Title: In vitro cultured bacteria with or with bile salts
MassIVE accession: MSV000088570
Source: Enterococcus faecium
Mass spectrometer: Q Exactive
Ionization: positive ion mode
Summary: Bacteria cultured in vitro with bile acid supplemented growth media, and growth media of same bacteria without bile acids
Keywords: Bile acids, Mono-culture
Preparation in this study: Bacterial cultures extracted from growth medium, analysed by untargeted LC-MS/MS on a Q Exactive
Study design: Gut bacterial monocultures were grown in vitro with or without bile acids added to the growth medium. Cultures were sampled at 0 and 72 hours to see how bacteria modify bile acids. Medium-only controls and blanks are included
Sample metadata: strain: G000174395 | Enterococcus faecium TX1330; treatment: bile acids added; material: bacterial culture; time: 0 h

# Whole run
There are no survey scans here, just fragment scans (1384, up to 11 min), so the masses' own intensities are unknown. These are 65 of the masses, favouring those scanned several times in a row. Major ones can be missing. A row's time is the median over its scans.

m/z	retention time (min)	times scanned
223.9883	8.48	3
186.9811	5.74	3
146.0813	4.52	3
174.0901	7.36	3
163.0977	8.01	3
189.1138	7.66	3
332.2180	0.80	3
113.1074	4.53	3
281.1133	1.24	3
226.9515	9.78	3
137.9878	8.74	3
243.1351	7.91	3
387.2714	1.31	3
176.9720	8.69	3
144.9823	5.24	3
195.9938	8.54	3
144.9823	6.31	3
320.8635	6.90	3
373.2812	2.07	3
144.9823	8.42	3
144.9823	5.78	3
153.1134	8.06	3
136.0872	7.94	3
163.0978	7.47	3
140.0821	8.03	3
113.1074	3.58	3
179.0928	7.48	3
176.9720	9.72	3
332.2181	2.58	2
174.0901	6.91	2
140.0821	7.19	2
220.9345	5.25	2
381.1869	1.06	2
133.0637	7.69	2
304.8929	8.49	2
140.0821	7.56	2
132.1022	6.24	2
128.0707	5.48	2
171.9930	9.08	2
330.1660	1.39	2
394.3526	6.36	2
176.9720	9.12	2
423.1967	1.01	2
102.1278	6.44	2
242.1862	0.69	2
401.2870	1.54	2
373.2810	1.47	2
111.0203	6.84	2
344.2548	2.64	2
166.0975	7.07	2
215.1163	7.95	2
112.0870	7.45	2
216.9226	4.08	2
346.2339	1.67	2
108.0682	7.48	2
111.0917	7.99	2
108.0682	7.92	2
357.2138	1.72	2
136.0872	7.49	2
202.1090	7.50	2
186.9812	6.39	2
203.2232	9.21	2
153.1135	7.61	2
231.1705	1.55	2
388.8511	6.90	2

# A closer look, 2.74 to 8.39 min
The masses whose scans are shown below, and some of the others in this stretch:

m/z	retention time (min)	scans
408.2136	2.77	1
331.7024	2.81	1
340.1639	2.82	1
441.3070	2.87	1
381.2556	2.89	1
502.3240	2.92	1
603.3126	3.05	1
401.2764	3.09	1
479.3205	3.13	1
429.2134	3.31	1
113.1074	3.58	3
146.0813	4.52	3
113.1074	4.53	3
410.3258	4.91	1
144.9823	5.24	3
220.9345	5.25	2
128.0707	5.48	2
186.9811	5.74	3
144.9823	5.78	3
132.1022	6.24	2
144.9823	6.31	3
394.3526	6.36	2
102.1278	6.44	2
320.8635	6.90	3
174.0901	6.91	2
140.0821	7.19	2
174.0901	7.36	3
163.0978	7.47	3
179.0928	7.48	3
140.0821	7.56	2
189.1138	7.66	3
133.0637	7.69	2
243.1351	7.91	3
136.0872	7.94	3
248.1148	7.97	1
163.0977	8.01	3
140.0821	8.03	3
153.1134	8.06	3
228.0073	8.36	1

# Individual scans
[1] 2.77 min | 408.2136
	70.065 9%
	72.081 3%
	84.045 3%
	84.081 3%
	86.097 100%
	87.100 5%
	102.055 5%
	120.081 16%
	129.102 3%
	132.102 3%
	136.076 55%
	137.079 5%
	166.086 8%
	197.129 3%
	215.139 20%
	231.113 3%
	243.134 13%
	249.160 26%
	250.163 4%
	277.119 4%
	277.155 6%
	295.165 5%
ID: C20H30N3O6+; most likely C20H29N3O6 as [M+H]+. No structure assigned. Estimated probability 0.98. Likely class: Polypeptides.
Possible structures for C20H29N3O6 [M+H]+ (probability): Glu-Leu-Phe, CC(C)CC(NC(=O)C(N)CCC(=O)O)C(=O)NC(Cc1ccccc1)C(=O)O 0.08; Glu-Ile-Phe, CCC(C)C(NC(=O)C(N)CCC(=O)O)C(=O)NC(Cc1ccccc1)C(=O)O 0.03; something else 0.89
Assigned peaks: 295.165 C15H23N2O4+ loss of C5H7NO2; 277.155 C15H21N2O3+ loss of C5H9NO3; 249.160 C14H21N2O2+ loss of C6H9NO4; 243.134 C11H19N2O4+ loss of C9H11NO2; 215.139 C10H19N2O3+ loss of C10H11NO3; 166.086 C9H12NO2+; 136.076 C8H10NO+; 120.081 C8H10N+; 102.055 C4H8NO2+; 86.097 C5H12N+; 70.065 C4H8N+

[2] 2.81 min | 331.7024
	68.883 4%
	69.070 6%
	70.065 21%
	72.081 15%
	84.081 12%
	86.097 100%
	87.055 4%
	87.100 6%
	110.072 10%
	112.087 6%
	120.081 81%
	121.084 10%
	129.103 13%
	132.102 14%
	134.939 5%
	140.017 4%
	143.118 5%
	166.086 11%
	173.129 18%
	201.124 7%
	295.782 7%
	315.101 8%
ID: Low-mass fragments fit 129.103 C6H13N2O+, 120.081 C8H10N+, 112.087 C5H10N3+, 110.072 C5H8N3+, 86.097 C5H12N+, 84.081 C5H10N+, 72.081 C4H10N+, 70.065 C4H8N+, 69.070 C5H9+. Commonly read as 120.081 (phenylalanine immonium), 86.097 (leucine or isoleucine immonium), 70.065 (proline immonium), though other structures fit.

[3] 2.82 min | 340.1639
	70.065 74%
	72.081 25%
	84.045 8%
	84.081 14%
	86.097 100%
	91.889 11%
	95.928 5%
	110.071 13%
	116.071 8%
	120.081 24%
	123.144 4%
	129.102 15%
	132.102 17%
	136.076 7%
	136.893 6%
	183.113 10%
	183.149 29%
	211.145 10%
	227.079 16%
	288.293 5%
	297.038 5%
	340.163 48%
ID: [M+Na]+ of C17H23N3O3; a weak lead is H-ile-trp-oh, CCC(C)C(N)C(=O)NC(Cc1c[nH]c2ccccc12)C(=O)O or something close to it. Estimated probability 0.53.
Possible structures for C17H23N3O3 [M+Na]+ (probability): H-ile-trp-oh, CCC(C)C(N)C(=O)NC(Cc1c[nH]c2ccccc12)C(=O)O 0.11; Leu-Trp, CC(C)CC(N)C(=O)NC(Cc1c[nH]c2ccccc12)C(=O)O 0.03; something else 0.86
Assigned peaks: 340.163 C17H23N3NaO3+ (precursor); 227.079 C11H12N2NaO2+ loss of C6H11NO; 211.145 C11H19N2O2+ loss of C6H4NNaO; 183.149 C10H19N2O+ loss of C7H4NNaO2; 183.113 C9H15N2O2+ loss of C8H8NNaO; 136.076 C8H10NO+; 132.102 C6H14NO2+; 129.102 C6H13N2O+; 120.081 C8H10N+; 116.071 C5H10NO2+; 110.071 C5H8N3+; 86.097 C5H12N+; 84.081 C5H10N+; 84.045 C4H6NO+; 72.081 C4H10N+; 70.065 C4H8N+

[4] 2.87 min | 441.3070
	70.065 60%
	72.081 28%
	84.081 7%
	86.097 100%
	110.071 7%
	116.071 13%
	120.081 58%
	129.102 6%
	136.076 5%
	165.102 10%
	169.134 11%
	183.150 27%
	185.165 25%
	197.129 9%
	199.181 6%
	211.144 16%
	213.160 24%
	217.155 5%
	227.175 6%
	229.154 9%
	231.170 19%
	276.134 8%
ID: C22H41N4O5+; most likely C22H40N4O5 as [M+H]+. No structure assigned. Estimated probability 0.99.
Assigned peaks: 231.170 C11H23N2O3+; 229.154 C11H21N2O3+; 227.175 C12H23N2O2+; 217.155 C10H21N2O3+; 213.160 C11H21N2O2+; 211.144 C11H19N2O2+; 199.181 C11H23N2O+; 197.129 C10H17N2O2+; 185.165 C10H21N2O+; 183.150 C10H19N2O+; 169.134 C9H17N2O+; 165.102 C9H13N2O+; 136.076 C8H10NO+; 129.102 C6H13N2O+; 120.081 C8H10N+; 116.071 C5H10NO2+; 110.071 C5H8N3+; 86.097 C5H12N+; 84.081 C5H10N+; 72.081 C4H10N+; 70.065 C4H8N+

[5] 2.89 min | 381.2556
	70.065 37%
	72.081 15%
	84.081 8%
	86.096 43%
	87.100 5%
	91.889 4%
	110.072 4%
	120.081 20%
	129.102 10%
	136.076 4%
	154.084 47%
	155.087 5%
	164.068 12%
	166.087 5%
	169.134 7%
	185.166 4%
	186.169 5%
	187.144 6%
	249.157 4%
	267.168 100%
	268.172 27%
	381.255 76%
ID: Ion formula probably C18H35N3NaO4+. What was isolated is the M+1 isotope of that ion. Estimated probability 0.72.

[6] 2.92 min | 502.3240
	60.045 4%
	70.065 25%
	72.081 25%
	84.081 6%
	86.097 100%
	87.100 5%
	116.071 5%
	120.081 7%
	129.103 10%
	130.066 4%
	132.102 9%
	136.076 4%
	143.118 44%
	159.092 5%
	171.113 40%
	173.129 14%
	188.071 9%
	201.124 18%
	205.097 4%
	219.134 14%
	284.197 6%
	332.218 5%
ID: C23H44N5O7+; most likely C23H43N5O7 as [M+H]+. No structure assigned. Estimated probability 0.93.
Assigned peaks: 332.218 C15H30N3O5+ loss of C8H14N2O2; 284.197 C14H26N3O3+; 219.134 C9H19N2O4+; 201.124 C9H17N2O3+; 188.071 C11H10NO2+; 173.129 C8H17N2O2+; 171.113 C8H15N2O2+; 159.092 C10H11N2+; 143.118 C7H15N2O+; 132.102 C6H14NO2+; 129.103 C6H13N2O+; 120.081 C8H10N+; 116.071 C5H10NO2+; 86.097 C5H12N+; 84.081 C5H10N+; 72.081 C4H10N+; 70.065 C4H8N+

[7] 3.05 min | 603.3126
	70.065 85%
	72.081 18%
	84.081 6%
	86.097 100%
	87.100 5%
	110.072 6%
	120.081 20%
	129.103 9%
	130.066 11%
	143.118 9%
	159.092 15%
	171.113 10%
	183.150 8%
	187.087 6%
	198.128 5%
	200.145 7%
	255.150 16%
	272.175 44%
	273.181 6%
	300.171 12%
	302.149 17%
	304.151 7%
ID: C29H43N6O8+; most likely C29H42N6O8 as [M+H]+. No structure assigned. Estimated probability 0.93. Likely class: Polypeptides.
Assigned peaks: 304.151 C12H22N3O6+; 302.149 C14H18N6O2+•; 300.171 C17H22N3O2+; 272.175 C16H22N3O+; 255.150 C16H19N2O+; 200.145 C14H18N+; 198.128 C14H16N+; 187.087 C11H11N2O+; 183.150 C10H19N2O+; 171.113 C8H15N2O2+; 159.092 C10H11N2+; 143.118 C7H15N2O+; 130.066 C9H8N+; 129.103 C6H13N2O+; 120.081 C8H10N+; 110.072 C5H8N3+; 86.097 C5H12N+; 84.081 C5H10N+; 72.081 C4H10N+; 70.065 C4H8N+

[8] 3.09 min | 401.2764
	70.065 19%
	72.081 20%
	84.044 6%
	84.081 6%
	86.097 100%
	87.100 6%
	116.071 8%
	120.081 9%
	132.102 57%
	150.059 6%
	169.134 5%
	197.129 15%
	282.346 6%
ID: Tentative formulas, best first: C19H37N4O5+, score 0.54. Top candidate: [M+H]+ of C19H36N4O5. If C19H37N4O5+: peaks explained: 197.129 C10H17N2O2+, 169.134 C9H17N2O+, 132.102 C6H14NO2+, 120.081 C8H10N+, 116.071 C5H10NO2+, 86.097 C5H12N+, 84.081 C5H10N+, 84.044 C4H6NO+, 72.081 C4H10N+, 70.065 C4H8N+.

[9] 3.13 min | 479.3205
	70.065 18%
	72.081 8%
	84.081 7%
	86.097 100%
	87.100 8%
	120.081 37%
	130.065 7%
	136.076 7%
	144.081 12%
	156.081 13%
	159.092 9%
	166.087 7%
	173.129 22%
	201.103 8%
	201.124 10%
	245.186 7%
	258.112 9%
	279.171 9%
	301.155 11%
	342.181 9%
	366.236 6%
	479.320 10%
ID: C23H44N4NaO5+; most likely C23H44N4O5 as [M+Na]+. No structure assigned. Another ion of the same compound would help confirm this. Estimated probability 0.93.
Assigned peaks: 479.320 C23H44N4NaO5+ (precursor); 366.236 C17H33N3NaO4+ loss of C6H11NO; 279.171 C15H23N2O3+; 258.112 C15H16NO3+; 245.186 C12H25N2O3+; 201.103 C12H13N2O+; 173.129 C8H17N2O2+; 166.087 C9H12NO2+; 159.092 C10H11N2+; 156.081 C11H10N+; 144.081 C10H10N+; 136.076 C8H10NO+; 130.065 C9H8N+; 120.081 C8H10N+; 86.097 C5H12N+; 84.081 C5H10N+; 72.081 C4H10N+; 70.065 C4H8N+

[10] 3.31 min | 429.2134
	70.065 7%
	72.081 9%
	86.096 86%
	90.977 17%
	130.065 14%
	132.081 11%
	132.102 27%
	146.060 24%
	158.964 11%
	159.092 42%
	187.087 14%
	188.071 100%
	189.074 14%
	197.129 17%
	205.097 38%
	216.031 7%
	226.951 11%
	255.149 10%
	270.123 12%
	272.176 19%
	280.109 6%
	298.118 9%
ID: Composition C22H29N4O5+; not identified further. Estimated probability 0.96.
Assigned peaks: 298.118 C16H16N3O3+ loss of C6H13NO2; 280.109 C16H14N3O2+ loss of C6H15NO3; 272.176 C16H22N3O+ loss of C6H7NO4; 255.149 C16H19N2O+ loss of C6H10N2O4; 205.097 C11H13N2O2+; 197.129 C10H17N2O2+; 188.071 C11H10NO2+; 187.087 C11H11N2O+; 159.092 C10H11N2+; 146.060 C9H8NO+; 132.102 C6H14NO2+; 132.081 C9H10N+; 130.065 C9H8N+; 86.096 C5H12N+; 72.081 C4H10N+; 70.065 C4H8N+

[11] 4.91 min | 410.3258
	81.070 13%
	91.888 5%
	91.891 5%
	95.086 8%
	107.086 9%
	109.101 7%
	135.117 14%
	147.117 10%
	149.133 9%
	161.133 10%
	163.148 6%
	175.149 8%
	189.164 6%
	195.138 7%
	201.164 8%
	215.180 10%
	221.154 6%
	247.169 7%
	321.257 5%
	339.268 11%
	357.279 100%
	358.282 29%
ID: [M+NH4]+, C24H40O4, CC(CCC(=O)O)C1CCC2C3CCC4CC(O)CCC4(C)C3CC(O)C12C, Deoxycholic acid [level 2] Ambiguous: ChenoDeoxyCholic acid (CC(CCC(=O)O)C1CCC2C3C(O)CC4CC(O)CCC4(C)C3CCC12C) fits too. Class: Lipids and lipid-like molecules > Steroids and steroid derivatives.
Assigned peaks: 357.279 C24H37O2+ loss of 2 H2O + NH3; 339.268 C24H35O+; 321.257 C24H33+; 221.154 C14H21O2+ loss of C10H23NO2; 215.180 C16H23+; 201.164 C15H21+; 195.138 C12H19O2+; 189.164 C14H21+; 175.149 C13H19+; 163.148 C12H19+; 161.133 C12H17+; 149.133 C11H17+; 147.117 C11H15+; 135.117 C10H15+; 109.101 C8H13+; 107.086 C8H11+; 95.086 C7H11+; 81.070 C6H9+

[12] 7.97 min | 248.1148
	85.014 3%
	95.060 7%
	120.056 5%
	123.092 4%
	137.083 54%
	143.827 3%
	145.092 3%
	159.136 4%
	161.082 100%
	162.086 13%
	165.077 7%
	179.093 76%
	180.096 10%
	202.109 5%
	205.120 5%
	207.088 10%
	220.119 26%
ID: Ion formula probably C11H14N5O2+. Estimated probability 0.61.
Assigned peaks: 220.119 C10H14N5O+ loss of CO; 207.088 C9H11N4O2+ loss of C2H3N; 202.109 C10H12N5+ loss of CH2O2; 179.093 C8H11N4O+ loss of C3H3NO; 165.077 C7H9N4O+ loss of C4H5NO; 161.082 C8H9N4+ loss of C3H5NO2; 137.083 C6H9N4+ loss of C5H5NO2; 120.056 C6H6N3+ loss of C5H8N2O2; 95.060 C5H7N2+ loss of C6H7N3O2

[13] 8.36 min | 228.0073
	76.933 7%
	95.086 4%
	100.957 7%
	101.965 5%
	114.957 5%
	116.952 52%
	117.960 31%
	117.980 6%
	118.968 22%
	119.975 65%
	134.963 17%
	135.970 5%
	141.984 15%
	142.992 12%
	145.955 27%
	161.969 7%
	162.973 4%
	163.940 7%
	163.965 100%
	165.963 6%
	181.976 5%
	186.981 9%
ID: Likely inorganic or metal-containing ion. Estimated probability 0.80.

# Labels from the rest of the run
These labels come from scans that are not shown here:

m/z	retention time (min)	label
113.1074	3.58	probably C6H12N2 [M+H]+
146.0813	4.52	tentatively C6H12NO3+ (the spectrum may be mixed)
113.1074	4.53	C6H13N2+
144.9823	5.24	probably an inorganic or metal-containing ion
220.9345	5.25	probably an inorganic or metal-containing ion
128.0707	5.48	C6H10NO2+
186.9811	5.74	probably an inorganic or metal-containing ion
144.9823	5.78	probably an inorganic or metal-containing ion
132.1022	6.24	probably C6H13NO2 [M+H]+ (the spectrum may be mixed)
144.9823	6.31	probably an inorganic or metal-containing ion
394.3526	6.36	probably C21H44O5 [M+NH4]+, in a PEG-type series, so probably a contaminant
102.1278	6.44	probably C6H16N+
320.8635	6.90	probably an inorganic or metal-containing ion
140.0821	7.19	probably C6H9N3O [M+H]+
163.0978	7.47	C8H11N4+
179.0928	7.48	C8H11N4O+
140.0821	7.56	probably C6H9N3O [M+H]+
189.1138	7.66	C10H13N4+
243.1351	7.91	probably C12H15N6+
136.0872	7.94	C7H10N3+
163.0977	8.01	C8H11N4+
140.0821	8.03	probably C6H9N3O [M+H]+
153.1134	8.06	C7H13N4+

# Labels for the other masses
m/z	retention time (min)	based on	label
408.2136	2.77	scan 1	probably C20H29N3O6 [M+H]+
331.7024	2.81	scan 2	not assigned
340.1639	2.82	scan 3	tentatively H-ile-trp-oh or an isomer, C17H23N3O3 [M+Na]+
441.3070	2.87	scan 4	probably C22H40N4O5 [M+H]+
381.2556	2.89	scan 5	perhaps an isotope peak of C18H35N3NaO4+
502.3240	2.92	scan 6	probably C23H43N5O7 [M+H]+
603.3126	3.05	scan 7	probably C29H42N6O8 [M+H]+
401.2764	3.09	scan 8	not assigned
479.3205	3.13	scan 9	probably C23H44N4O5 [M+Na]+
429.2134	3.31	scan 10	C22H29N4O5+
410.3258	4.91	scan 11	putatively Deoxycholic acid or an isomer, C24H40O4 [M+NH4]+
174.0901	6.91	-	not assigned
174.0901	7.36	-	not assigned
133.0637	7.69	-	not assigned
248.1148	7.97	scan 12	tentatively C11H14N5O2+
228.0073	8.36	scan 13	probably an inorganic or metal-containing ion